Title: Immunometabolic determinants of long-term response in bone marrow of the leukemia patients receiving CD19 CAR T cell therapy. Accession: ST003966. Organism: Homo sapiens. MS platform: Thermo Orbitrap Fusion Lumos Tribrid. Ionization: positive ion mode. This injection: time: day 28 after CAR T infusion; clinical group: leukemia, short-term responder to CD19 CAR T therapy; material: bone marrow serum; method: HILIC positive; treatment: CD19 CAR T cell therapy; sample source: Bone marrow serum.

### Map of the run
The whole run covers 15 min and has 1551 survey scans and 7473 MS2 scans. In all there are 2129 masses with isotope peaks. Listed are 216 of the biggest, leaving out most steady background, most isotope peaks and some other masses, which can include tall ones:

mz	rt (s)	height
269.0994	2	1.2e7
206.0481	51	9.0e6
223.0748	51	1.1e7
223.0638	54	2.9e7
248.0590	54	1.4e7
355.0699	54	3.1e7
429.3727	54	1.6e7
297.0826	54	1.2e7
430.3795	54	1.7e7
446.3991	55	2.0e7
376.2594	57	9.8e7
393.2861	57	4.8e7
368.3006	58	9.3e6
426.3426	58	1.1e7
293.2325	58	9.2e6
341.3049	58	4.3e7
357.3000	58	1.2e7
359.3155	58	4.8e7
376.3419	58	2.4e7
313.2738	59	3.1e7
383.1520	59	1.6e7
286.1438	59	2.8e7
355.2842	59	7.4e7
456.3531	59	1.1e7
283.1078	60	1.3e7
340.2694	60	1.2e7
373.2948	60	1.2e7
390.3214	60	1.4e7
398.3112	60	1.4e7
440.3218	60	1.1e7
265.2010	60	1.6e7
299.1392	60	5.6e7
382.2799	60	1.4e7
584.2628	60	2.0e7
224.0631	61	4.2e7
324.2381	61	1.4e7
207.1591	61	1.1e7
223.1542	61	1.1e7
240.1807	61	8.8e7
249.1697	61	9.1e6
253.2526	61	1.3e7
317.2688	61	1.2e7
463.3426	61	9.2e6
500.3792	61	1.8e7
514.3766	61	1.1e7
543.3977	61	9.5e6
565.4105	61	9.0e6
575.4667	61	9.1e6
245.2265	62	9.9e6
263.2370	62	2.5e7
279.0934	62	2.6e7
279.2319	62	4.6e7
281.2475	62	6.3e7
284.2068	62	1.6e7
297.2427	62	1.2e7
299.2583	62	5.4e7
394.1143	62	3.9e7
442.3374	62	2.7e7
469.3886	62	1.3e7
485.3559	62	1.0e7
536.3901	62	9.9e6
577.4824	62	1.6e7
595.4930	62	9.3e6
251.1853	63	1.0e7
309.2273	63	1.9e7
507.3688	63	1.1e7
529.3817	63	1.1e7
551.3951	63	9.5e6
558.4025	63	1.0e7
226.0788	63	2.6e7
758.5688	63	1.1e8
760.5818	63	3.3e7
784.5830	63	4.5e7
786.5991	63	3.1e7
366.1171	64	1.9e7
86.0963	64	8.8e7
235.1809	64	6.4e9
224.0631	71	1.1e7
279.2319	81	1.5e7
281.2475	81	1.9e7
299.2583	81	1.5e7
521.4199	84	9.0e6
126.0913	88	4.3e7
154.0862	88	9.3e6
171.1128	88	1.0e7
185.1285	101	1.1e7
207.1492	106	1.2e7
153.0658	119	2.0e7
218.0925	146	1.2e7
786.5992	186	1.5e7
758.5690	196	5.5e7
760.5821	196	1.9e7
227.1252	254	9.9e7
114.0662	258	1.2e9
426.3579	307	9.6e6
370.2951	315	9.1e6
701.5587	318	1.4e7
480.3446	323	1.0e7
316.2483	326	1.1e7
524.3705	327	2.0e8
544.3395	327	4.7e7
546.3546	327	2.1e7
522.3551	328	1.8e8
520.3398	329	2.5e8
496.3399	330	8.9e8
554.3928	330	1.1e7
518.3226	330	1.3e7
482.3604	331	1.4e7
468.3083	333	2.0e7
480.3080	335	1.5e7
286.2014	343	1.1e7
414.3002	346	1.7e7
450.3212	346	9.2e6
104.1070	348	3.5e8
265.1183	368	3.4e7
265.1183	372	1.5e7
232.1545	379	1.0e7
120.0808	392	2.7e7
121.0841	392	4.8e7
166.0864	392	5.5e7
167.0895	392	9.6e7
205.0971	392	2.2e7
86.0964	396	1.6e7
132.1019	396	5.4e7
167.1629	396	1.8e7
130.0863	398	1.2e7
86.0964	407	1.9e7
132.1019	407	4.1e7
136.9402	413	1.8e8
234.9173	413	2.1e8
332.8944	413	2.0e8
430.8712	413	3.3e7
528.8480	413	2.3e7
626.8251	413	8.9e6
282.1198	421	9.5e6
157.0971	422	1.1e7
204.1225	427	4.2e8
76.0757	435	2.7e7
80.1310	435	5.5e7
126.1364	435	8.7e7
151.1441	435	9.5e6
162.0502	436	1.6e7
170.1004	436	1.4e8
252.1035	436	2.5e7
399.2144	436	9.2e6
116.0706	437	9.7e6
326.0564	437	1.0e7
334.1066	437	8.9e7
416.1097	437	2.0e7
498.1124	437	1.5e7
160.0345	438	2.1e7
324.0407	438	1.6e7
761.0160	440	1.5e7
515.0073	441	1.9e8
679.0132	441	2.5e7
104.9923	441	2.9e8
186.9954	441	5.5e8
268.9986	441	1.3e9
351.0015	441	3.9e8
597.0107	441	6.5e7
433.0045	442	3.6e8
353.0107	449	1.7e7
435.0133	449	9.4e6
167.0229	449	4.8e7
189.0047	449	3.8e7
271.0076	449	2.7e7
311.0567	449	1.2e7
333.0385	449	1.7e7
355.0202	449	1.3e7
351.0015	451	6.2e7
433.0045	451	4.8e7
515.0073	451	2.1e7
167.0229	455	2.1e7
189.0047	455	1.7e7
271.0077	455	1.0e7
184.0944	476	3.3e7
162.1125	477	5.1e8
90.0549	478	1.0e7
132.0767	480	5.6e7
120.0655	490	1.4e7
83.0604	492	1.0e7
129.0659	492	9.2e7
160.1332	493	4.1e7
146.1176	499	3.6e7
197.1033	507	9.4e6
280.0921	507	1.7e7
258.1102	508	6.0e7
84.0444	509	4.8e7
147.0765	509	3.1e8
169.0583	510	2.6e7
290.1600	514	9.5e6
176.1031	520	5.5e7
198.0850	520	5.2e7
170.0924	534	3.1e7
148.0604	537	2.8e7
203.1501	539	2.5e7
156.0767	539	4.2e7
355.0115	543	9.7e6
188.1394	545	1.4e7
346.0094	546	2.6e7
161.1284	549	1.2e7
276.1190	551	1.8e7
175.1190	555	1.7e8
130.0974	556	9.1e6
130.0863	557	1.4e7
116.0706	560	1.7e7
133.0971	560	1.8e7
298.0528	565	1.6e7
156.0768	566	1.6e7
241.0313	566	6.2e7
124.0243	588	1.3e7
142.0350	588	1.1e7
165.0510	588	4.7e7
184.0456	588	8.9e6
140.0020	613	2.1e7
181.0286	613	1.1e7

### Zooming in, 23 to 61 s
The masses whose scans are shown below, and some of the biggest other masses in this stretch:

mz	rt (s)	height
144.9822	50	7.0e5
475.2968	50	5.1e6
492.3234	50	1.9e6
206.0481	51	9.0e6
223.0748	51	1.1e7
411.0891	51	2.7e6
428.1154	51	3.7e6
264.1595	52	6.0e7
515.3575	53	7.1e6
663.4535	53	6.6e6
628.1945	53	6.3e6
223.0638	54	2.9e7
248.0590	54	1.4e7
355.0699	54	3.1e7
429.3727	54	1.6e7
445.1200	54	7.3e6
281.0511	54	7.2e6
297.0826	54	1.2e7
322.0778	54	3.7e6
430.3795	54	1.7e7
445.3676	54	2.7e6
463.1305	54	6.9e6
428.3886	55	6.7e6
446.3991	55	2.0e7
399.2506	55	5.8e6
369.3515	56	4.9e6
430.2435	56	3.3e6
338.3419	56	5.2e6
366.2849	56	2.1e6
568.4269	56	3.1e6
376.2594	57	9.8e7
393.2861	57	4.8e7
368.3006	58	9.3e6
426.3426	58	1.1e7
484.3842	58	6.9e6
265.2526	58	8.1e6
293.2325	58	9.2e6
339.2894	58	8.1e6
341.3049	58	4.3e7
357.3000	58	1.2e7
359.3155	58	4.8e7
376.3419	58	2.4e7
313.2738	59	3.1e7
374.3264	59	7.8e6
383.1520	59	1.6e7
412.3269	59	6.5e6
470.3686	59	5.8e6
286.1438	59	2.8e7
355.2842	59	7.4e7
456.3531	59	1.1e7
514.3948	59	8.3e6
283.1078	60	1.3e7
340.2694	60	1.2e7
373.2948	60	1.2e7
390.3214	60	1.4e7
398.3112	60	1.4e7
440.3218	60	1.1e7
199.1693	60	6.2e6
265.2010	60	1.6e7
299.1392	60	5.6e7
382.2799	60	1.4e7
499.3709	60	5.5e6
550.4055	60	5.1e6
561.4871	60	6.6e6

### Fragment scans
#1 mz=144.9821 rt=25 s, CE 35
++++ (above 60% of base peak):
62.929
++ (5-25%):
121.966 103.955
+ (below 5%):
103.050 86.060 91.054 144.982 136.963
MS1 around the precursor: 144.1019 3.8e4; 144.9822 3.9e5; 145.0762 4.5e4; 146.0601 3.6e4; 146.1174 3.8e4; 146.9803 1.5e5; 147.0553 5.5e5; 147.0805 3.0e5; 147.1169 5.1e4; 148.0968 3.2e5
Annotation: Reads as inorganic or metal-containing ion. (p = 0.80)

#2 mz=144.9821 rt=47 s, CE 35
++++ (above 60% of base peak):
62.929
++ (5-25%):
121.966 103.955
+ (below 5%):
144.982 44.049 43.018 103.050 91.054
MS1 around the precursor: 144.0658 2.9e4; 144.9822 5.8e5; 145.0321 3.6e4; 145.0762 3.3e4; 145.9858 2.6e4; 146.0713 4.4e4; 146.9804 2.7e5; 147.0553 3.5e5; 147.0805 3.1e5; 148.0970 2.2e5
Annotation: Reads as inorganic or metal-containing ion. (p = 0.80)

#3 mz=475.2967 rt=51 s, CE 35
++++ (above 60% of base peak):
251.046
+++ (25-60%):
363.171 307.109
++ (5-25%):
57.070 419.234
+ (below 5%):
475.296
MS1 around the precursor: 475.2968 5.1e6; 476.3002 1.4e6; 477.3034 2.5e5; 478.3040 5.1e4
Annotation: [M+H]+ of C28H43O4P; best candidate, uncertain: bis(2,4-ditert-butylphenyl) hydrogen phosphate, CC(C)(C)c1ccc(OP(=O)(O)Oc2ccc(C(C)(C)C)cc2C(C)(C)C)c(C(C)(C)C)c1. (p = 0.58). Class: Organic phosphoric acids and derivatives.
Peaks:
- 475.296: precursor
- 419.234: C24H36O4P+
- 363.171: C20H28O4P+
- 307.109: C16H20O4P+
- 251.046: C12H12O4P+
- 57.070: C4H9+
Structure candidates for C28H43O4P [M+H]+, most likely first:
- 58% bis(2,4-ditert-butylphenyl) hydrogen phosphate, CC(C)(C)c1ccc(OP(=O)(O)Oc2ccc(C(C)(C)C)cc2C(C)(C)C)c(C(C)(C)C)c1
- 42% none of these

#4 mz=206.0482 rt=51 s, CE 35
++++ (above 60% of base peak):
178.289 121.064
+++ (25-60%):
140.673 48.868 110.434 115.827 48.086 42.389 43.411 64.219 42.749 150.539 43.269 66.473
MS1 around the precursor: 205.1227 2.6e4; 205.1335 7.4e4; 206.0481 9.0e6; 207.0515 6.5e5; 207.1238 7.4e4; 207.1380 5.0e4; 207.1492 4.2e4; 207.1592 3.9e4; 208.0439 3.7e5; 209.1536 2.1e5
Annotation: Ion formula C7H12NO4S+; adduct and structure open. This ion alone may not settle the call. Some main peaks are unassigned, so the spectrum may be mixed.

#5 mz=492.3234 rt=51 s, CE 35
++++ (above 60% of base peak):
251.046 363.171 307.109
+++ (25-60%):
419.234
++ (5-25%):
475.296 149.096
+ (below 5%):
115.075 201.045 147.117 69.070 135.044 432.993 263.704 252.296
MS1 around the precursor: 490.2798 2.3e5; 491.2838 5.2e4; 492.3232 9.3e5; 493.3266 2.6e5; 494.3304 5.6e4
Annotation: Elutes with scan 3, and together they fit one molecule, C28H43O4P, as [M+H]+ there and [M+NH4]+ here. [M+NH4]+ of C28H43O4P; best candidate, uncertain: bis(2,4-ditert-butylphenyl) hydrogen phosphate, CC(C)(C)c1ccc(OP(=O)(O)Oc2ccc(C(C)(C)C)cc2C(C)(C)C)c(C(C)(C)C)c1. (p = 0.62).
Peaks:
- 475.296: C28H44O4P+
- 419.234: C24H36O4P+
- 363.171: C20H28O4P+
- 307.109: C16H20O4P+
- 251.046: C12H12O4P+
- 149.096: C10H13O+
Structure candidates for C28H43O4P [M+NH4]+, most likely first:
- 62% bis(2,4-ditert-butylphenyl) hydrogen phosphate, CC(C)(C)c1ccc(OP(=O)(O)Oc2ccc(C(C)(C)C)cc2C(C)(C)C)c(C(C)(C)C)c1
- 4% bis(2,6-ditert-butylphenyl) hydrogen phosphate, CC(C)(C)c1cccc(C(C)(C)C)c1OP(=O)(O)Oc1c(C(C)(C)C)cccc1C(C)(C)C
- 3% bis(3,5-ditert-butylphenyl) hydrogen phosphate, CC(C)(C)c1cc(OP(=O)(O)Oc2cc(C(C)(C)C)cc(C(C)(C)C)c2)cc(C(C)(C)C)c1
- 31% none of these

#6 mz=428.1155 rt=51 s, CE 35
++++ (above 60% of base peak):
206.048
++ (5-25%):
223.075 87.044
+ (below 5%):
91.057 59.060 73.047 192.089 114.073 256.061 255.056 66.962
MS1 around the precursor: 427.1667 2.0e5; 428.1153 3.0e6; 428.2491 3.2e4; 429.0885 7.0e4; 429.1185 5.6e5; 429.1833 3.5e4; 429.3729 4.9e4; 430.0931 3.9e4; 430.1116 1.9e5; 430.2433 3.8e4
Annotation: Fragments with one fitting formula: 87.044 C4H7O2+. No confident formula. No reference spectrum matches.

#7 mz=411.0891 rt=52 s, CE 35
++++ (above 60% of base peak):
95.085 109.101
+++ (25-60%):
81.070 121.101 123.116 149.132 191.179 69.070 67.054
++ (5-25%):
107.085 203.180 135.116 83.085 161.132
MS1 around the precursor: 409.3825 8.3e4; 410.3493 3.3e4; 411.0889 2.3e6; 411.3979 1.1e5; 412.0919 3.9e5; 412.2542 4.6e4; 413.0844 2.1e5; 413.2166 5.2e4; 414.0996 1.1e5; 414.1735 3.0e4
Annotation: Tentative formulas, best first: C14H23N2O8S2+, score 0.63. The first would be C14H22N2O8S2 as [M+H]+. If C14H23N2O8S2+: assigned product ions: 191.179 C14H23+, 161.132 C12H17+, 149.132 C11H17+, 135.116 C10H15+, 123.116 C9H15+, 121.101 C9H13+, 109.101 C8H13+, 107.085 C8H11+, 95.085 C7H11+, 83.085 C6H11+, 81.070 C6H9+, 69.070 C5H9+, 67.054 C5H7+. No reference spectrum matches.

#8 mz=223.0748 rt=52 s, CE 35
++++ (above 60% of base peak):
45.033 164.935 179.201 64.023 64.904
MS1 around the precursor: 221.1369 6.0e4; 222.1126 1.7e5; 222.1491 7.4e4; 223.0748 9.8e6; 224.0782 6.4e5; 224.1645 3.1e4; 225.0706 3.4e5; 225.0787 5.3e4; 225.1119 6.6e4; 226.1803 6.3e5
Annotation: Tentative composition C7H15N2O4S+. Some main peaks are unassigned, so the spectrum may be mixed.

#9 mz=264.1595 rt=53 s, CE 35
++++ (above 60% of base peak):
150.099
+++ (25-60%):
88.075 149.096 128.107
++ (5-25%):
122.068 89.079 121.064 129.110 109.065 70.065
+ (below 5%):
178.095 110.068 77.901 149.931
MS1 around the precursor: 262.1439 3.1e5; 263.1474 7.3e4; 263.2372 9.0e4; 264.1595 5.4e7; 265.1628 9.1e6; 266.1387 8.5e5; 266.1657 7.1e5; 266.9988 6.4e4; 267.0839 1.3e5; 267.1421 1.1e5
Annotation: Likely formula C15H21NO3 ([M+H]+, ion C15H22NO3+). Some main peaks are unassigned, so the spectrum may be mixed.

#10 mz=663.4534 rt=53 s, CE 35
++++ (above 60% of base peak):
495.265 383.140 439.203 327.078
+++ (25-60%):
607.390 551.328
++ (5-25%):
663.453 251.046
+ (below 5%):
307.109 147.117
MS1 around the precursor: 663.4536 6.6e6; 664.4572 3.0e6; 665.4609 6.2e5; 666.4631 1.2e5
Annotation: Likely Tris(2,4-di-tert-butylphenyl)phosphate, CC(C)(C)c1ccc(OP(=O)(Oc2ccc(C(C)(C)C)cc2C(C)(C)C)Oc2ccc(C(C)(C)C)cc2C(C)(C)C)c(C(C)(C)C)c1 or a close isomer (C42H63O4P, [M+H]+). (p = 0.79).
Peaks:
- 663.453: precursor
- 607.390: C38H56O4P+
- 551.328: C34H48O4P+
- 495.265: C30H40O4P+
- 439.203: C26H32O4P+
- 383.140: C22H24O4P+
- 327.078: C18H16O4P+
- 251.046: C12H12O4P+
Structure candidates for C42H63O4P [M+H]+, most likely first:
- 31% Tris(2,4-di-tert-butylphenyl)phosphate, CC(C)(C)c1ccc(OP(=O)(Oc2ccc(C(C)(C)C)cc2C(C)(C)C)Oc2ccc(C(C)(C)C)cc2C(C)(C)C)c(C(C)(C)C)c1
- 5% tris(3,5-ditert-butylphenyl) phosphate, CC(C)(C)c1cc(OP(=O)(Oc2cc(C(C)(C)C)cc(C(C)(C)C)c2)Oc2cc(C(C)(C)C)cc(C(C)(C)C)c2)cc(C(C)(C)C)c1
- 5% tris[2-(2,4,4-trimethylpentan-2-yl)phenyl] phosphate, CC(C)(C)CC(C)(C)c1ccccc1OP(=O)(Oc1ccccc1C(C)(C)CC(C)(C)C)Oc1ccccc1C(C)(C)CC(C)(C)C
- 59% none of these

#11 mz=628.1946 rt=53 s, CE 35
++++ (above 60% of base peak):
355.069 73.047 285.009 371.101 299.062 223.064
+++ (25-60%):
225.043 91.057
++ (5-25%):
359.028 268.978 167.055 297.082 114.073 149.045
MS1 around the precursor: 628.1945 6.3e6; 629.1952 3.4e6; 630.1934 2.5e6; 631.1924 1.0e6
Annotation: Reads as siloxane background ion. (p = 0.95)

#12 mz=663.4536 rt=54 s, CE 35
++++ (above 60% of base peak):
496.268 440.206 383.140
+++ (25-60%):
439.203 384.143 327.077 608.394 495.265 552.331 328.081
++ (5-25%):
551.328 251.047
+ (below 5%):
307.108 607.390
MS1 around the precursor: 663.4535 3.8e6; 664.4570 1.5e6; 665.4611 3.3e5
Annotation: Ion formula C42H64O4P+; adduct and structure open.

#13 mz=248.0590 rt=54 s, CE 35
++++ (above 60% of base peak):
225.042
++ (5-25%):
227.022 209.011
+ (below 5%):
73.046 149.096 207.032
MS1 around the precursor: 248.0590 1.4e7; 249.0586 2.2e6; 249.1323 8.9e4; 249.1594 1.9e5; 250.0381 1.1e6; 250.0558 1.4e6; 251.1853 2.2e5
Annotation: Reads as siloxane background ion. (p = 0.95)

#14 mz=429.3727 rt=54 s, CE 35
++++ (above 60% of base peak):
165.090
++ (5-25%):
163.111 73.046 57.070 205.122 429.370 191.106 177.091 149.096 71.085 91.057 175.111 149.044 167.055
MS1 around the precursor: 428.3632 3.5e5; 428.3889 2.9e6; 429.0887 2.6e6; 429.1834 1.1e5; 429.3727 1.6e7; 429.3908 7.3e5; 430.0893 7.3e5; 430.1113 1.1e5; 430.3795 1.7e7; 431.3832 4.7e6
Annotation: Fragments with one fitting formula: 165.090 C10H13O2+, 163.111 C11H15O+, 149.096 C10H13O+, 149.044 C5H9O5+, 71.085 C5H11+, 57.070 C4H9+. No confident formula. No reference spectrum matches.

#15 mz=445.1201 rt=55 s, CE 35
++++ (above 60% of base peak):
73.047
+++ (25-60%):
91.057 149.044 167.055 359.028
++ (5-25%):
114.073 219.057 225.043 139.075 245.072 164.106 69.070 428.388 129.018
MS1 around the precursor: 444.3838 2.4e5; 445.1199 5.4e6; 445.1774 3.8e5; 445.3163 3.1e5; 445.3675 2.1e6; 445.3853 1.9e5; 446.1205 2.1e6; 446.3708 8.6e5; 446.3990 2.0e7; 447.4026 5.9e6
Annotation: Reads as siloxane background ion. (p = 0.69)

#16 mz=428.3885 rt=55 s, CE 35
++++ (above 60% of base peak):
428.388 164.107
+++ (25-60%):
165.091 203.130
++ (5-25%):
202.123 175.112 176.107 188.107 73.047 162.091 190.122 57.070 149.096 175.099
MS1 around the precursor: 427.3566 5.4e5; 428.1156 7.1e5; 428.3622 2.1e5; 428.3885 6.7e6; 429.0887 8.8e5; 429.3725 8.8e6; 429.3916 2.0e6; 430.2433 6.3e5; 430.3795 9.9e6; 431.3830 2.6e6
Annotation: Tentative composition C29H50NO+. (p = 0.56).
Peaks:
- 428.388: precursor
- 203.130: C13H17NO+•
- 202.123: C13H16NO+
- 190.122: C12H16NO+
- 188.107: C12H14NO+
- 176.107: C11H14NO+
- 175.112: C12H15O+
- 164.107: C10H14NO+
- 162.091: C10H12NO+
- 149.096: C10H13O+
- 57.070: C4H9+
Structure candidates, most likely first:
- 15% Cc1c(C)c2c(c(C)c1O)CC(N)C(C)(CCCC(C)CCCC(C)CCCC(C)C)O2 as [M+H-H2O]+
- 9% Cc1c(C)c2c(c(C)c1ON)CCC(C)(CCCC(C)CCCC(C)CCCC(C)C)O2 as [M+H-H2O]+
- 6% Cc1c(C)c2c(c(C)c1NO)CCC(C)(CCCC(C)CCCC(C)CCCC(C)C)O2 as [M+H-H2O]+
- 6% Cc1c(C)c2c(c(CN)c1O)CCC(C)(CCCC(C)CCCC(C)CCCC(C)C)O2 as [M+H-H2O]+
- 4% CC1=C(C)C2=NC(C)(CCCC(C)CCCC(C)CCCC(C)C)CCC2=C(C)C1=O as [M+H]+
- 60% none of these

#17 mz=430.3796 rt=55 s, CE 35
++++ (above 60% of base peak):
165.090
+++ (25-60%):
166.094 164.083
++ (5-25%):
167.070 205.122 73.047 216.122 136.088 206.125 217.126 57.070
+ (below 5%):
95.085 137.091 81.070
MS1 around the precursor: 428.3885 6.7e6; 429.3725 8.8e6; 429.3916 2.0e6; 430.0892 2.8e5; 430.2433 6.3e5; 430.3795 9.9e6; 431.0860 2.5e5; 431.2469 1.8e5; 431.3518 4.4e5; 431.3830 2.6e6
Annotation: Fragments with one fitting formula: 167.070 C9H11O3+, 165.090 C10H13O2+, 57.070 C4H9+. No confident formula. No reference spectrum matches.

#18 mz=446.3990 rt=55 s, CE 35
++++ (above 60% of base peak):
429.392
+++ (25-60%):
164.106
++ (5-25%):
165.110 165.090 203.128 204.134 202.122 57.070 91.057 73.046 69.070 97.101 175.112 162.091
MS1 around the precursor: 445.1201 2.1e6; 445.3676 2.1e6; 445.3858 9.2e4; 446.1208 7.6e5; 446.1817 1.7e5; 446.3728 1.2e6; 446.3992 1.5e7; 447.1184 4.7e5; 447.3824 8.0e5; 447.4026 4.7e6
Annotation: Ion formula C29H52NO2+; adduct and structure open. This ion alone may not settle the call. Some main peaks are unassigned, so the spectrum may be mixed.

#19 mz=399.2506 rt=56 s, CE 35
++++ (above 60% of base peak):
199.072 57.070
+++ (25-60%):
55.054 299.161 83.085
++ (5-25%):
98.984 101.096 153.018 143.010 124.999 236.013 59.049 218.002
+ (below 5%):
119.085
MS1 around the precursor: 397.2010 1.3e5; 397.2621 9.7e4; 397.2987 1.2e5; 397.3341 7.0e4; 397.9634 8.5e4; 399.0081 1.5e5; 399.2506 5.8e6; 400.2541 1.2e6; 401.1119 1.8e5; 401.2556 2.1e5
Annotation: [M+H]+ of C18H39O7P; best candidate, uncertain: Tri(butoxyethyl)phosphate, CCCCOCCOP(=O)(OCCOCCCC)OCCOCCCC. (p = 0.54).
Peaks:
- 299.161: C12H28O6P+
- 199.072: C6H16O5P+
- 143.010: C2H8O5P+
- 124.999: C2H6O4P+
- 119.085: C9H11+
- 101.096: C6H13O+
- 98.984: H4O4P+
- 83.085: C6H11+
- 59.049: C3H7O+
- 57.070: C4H9+
- 55.054: C4H7+
Structure candidates for C18H39O7P [M+H]+, most likely first:
- 54% Tri(butoxyethyl)phosphate, CCCCOCCOP(=O)(OCCOCCCC)OCCOCCCC
- 46% none of these

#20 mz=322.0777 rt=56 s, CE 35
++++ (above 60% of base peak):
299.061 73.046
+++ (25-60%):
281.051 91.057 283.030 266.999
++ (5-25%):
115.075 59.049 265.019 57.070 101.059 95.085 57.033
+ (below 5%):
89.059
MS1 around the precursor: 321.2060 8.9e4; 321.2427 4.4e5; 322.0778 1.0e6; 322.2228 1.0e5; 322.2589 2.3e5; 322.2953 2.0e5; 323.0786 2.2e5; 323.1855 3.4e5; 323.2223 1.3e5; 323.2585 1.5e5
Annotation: Fragments with one fitting formula: 115.075 C6H11O2+, 101.059 C5H9O2+, 95.085 C7H11+, 59.049 C3H7O+, 57.070 C4H9+, 57.033 C3H5O+. No confident formula. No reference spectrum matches.

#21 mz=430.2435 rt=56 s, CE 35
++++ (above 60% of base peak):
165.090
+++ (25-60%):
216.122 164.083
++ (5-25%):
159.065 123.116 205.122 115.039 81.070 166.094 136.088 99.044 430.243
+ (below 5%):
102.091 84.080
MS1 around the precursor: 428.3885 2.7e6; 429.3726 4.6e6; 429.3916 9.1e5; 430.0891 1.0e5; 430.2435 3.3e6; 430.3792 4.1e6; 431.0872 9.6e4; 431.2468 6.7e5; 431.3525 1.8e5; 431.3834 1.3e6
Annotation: [M+H]+ of C21H35NO8; best candidate, uncertain: COC(=O)CCC(=O)OCCN1C(C)(C)CC(OC(=O)CCC(=O)OC)CC1(C)C. This spectrum alone may not be enough to confirm it. (p = 0.52) The spectrum may be mixed.
Peaks:
- 430.243: precursor
- 216.122: C10H18NO4+
- 205.122: C13H17O2+
- 165.090: C10H13O2+
- 164.083: C10H12O2+•
- 159.065: C7H11O4+
- 123.116: C9H15+
- 115.039: C5H7O3+
- 102.091: C5H12NO+
- 99.044: C5H7O2+
- 84.080: C5H10N+
- 81.070: C6H9+
Structure candidates for C21H35NO8 [M+H]+, most likely first:
- 52% COC(=O)CCC(=O)OCCN1C(C)(C)CC(OC(=O)CCC(=O)OC)CC1(C)C
- 48% none of these

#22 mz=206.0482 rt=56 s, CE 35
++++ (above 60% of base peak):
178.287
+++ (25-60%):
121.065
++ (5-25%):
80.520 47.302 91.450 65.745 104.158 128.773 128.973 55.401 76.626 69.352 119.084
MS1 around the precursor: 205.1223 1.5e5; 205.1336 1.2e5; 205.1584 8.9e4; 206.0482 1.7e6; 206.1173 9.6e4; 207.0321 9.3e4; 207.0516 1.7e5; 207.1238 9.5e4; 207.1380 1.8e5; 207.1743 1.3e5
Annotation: Tentative composition C7H12NO4S+. This ion alone may not settle the call. Some main peaks are unassigned, so the spectrum may be mixed.

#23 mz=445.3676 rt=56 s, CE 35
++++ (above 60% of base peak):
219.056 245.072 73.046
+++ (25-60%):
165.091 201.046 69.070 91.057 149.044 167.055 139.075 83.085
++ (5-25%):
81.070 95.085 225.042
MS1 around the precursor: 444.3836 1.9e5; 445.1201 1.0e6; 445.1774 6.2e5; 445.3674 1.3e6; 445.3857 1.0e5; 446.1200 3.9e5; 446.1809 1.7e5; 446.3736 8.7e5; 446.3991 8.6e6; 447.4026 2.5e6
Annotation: Tentative composition C29H49O3+. This spectrum alone may not be enough to confirm it. Some main peaks are unassigned, so the spectrum may be mixed. The spectrum may be mixed.

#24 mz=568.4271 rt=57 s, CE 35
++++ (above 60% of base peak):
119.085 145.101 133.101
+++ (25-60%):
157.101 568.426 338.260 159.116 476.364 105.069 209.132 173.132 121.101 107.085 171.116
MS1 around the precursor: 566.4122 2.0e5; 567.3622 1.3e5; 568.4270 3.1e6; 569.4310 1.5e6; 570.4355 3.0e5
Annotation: Fragments with one fitting formula: 173.132 C13H17+, 171.116 C13H15+, 159.116 C12H15+, 157.101 C12H13+, 145.101 C11H13+, 133.101 C10H13+, 121.101 C9H13+, 119.085 C9H11+, 107.085 C8H11+, 105.069 C8H9+. Tentative formulas, best first: C36H59NO2P+, score 0.14. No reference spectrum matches.

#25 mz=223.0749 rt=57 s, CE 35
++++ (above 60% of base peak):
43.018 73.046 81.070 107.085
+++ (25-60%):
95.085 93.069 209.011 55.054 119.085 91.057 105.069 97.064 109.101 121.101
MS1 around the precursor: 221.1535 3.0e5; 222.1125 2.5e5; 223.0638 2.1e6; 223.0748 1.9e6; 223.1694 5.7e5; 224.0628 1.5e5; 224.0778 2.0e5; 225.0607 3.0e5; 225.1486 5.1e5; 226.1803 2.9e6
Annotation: Ion formula C7H15N2O4S+; adduct and structure open. A better scan would help confirm this. (p = 0.94) The spectrum may be mixed.
Peaks:
- 97.064: C6H9O+
- 95.085: C7H11+
- 93.069: C7H9+
- 91.057: C4H11S+
- 81.070: C6H9+
- 55.054: C4H7+
- 43.018: C2H3O+

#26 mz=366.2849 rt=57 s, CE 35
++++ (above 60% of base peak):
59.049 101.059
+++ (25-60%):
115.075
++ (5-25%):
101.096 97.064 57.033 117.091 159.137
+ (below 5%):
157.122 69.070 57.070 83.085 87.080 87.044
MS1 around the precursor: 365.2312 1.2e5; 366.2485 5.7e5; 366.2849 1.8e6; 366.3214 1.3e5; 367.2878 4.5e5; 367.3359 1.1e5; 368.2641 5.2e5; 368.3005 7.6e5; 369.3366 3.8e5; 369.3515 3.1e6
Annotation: Tentative composition C18H40NO6+. (p = 0.80).
Peaks:
- 159.137: C9H19O2+
- 157.122: C9H17O2+
- 117.091: C6H13O2+
- 115.075: C6H11O2+
- 101.096: C6H13O+
- 101.059: C5H9O2+
- 97.064: C6H9O+
- 59.049: C3H7O+
- 57.033: C3H5O+

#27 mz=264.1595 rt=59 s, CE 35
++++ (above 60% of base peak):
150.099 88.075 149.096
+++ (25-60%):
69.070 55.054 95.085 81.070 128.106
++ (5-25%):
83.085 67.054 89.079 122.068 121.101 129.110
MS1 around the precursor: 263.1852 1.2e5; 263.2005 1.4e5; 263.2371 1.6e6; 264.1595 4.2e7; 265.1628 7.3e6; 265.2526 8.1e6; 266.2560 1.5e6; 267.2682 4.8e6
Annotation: Tentative composition C15H22NO3+. (p = 0.54).
Peaks:
- 149.096: C10H13O+
- 128.106: C7H14NO+
- 121.101: C9H13+
- 95.085: C7H11+
- 88.075: C4H10NO+
- 83.085: C6H11+
- 81.070: C6H9+
- 69.070: C5H9+
- 67.054: C5H7+
- 55.054: C4H7+

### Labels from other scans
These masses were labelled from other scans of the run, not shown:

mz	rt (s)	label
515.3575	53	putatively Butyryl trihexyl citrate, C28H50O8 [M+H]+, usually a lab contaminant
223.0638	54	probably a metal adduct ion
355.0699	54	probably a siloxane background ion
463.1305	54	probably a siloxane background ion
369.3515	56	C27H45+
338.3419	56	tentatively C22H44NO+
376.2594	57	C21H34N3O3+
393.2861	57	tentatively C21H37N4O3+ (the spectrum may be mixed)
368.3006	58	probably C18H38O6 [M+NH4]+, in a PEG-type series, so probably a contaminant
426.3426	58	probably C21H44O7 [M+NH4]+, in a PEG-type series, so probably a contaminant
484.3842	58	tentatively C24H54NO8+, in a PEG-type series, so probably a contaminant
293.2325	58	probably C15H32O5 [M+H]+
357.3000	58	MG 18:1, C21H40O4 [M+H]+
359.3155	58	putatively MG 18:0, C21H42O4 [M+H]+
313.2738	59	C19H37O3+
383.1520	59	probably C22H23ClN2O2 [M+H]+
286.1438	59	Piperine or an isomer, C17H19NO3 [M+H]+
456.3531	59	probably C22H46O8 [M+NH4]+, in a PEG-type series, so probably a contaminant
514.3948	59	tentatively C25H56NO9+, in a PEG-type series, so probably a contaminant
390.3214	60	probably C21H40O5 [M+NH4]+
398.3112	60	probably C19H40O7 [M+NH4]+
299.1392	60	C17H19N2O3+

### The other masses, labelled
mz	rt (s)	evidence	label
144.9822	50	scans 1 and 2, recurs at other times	probably an inorganic or metal-containing ion (perhaps background, or a peak's tail)
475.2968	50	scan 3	tentatively bis(2,4-ditert-butylphenyl) hydrogen phosphate, C28H43O4P [M+H]+, usually a lab contaminant
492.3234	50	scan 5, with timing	probably [M+NH4]+ of the molecule that gives 475.2968 (C28H43O4P), usually a lab contaminant
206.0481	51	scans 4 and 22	probably C7H12NO4S+ (the spectrum may be mixed)
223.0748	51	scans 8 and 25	tentatively C7H15N2O4S+ (the spectrum may be mixed)
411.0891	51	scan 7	not assigned
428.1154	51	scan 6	not assigned
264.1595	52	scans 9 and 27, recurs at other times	probably C15H21NO3 [M+H]+ (the spectrum may be mixed) (perhaps background, or a peak's tail)
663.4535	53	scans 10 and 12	likely Tris(2,4-di-tert-butylphenyl)phosphate or an isomer, C42H63O4P [M+H]+, usually a lab contaminant
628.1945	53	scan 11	probably a siloxane background ion
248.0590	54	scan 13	probably a siloxane background ion
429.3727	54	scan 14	not assigned
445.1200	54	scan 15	probably a siloxane background ion
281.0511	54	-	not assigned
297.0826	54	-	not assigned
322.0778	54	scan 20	not assigned
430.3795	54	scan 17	not assigned
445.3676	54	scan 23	tentatively C29H49O3+ (the spectrum may be mixed)
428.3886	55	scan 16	tentatively C29H50NO+
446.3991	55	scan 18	probably C29H52NO2+ (the spectrum may be mixed)
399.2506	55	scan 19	tentatively Tri(butoxyethyl)phosphate, C18H39O7P [M+H]+, usually a lab contaminant
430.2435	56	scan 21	tentatively COC(=O)CCC(=O)OCCN1C(C)(C)CC(OC(=O)CCC(=O)OC)CC1(C)C, C21H35NO8 [M+H]+ (the spectrum may be mixed), usually a lab contaminant
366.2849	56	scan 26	tentatively C18H40NO6+
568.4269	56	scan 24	not assigned
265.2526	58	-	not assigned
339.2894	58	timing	probably [M+H-H2O]+ of the molecule that gives 357.3000 (MG 18:1)
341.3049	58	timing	probably [M+H-H2O]+ of the molecule that gives 359.3155 (putatively MG 18:0)
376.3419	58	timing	probably [M+NH4]+ of the molecule that gives 359.3155 (putatively MG 18:0)
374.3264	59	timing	probably [M+NH4]+ of the molecule that gives 357.3000 (MG 18:1)
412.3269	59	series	probably a PEG-type polymer or detergent, one of a series 44.026 Da apart in neutral mass
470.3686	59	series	probably a PEG-type polymer or detergent, one of a series 44.026 Da apart in neutral mass
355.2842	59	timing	probably [M+H-H2O]+ of the molecule that gives 390.3214 (C21H40O5)
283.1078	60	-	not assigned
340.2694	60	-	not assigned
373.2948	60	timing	probably [M+H]+ of the molecule that gives 390.3214 (C21H40O5)
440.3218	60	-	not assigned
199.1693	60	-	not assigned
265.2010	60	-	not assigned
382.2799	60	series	probably a PEG-type polymer or detergent, one of a series 44.026 Da apart in neutral mass
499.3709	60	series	probably a PEG-type polymer or detergent, one of a series 44.026 Da apart in neutral mass
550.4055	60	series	probably a PEG-type polymer or detergent, one of a series 44.026 Da apart in neutral mass
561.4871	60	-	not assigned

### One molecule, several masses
- At 50 s, 2 masses probably come from one molecule, tentatively bis(2,4-ditert-butylphenyl) hydrogen phosphate (C28H43O4P), usually a lab contaminant: 475.2968 [M+H]+ and 492.3234 [M+NH4]+.
- At 58 s, 3 masses probably come from one molecule, putatively MG 18:0 (C21H42O4): 359.3155 [M+H]+, 376.3419 [M+NH4]+ and 341.3049 [M+H-H2O]+.
- At 58 s, 3 masses probably come from one molecule, MG 18:1 (C21H40O4): 357.3000 [M+H]+, 374.3264 [M+NH4]+ and 339.2894 [M+H-H2O]+.
- At 60 s, 3 masses probably come from one molecule, C21H40O5: 390.3214 [M+NH4]+, 373.2948 [M+H]+ and 355.2842 [M+H-H2O]+.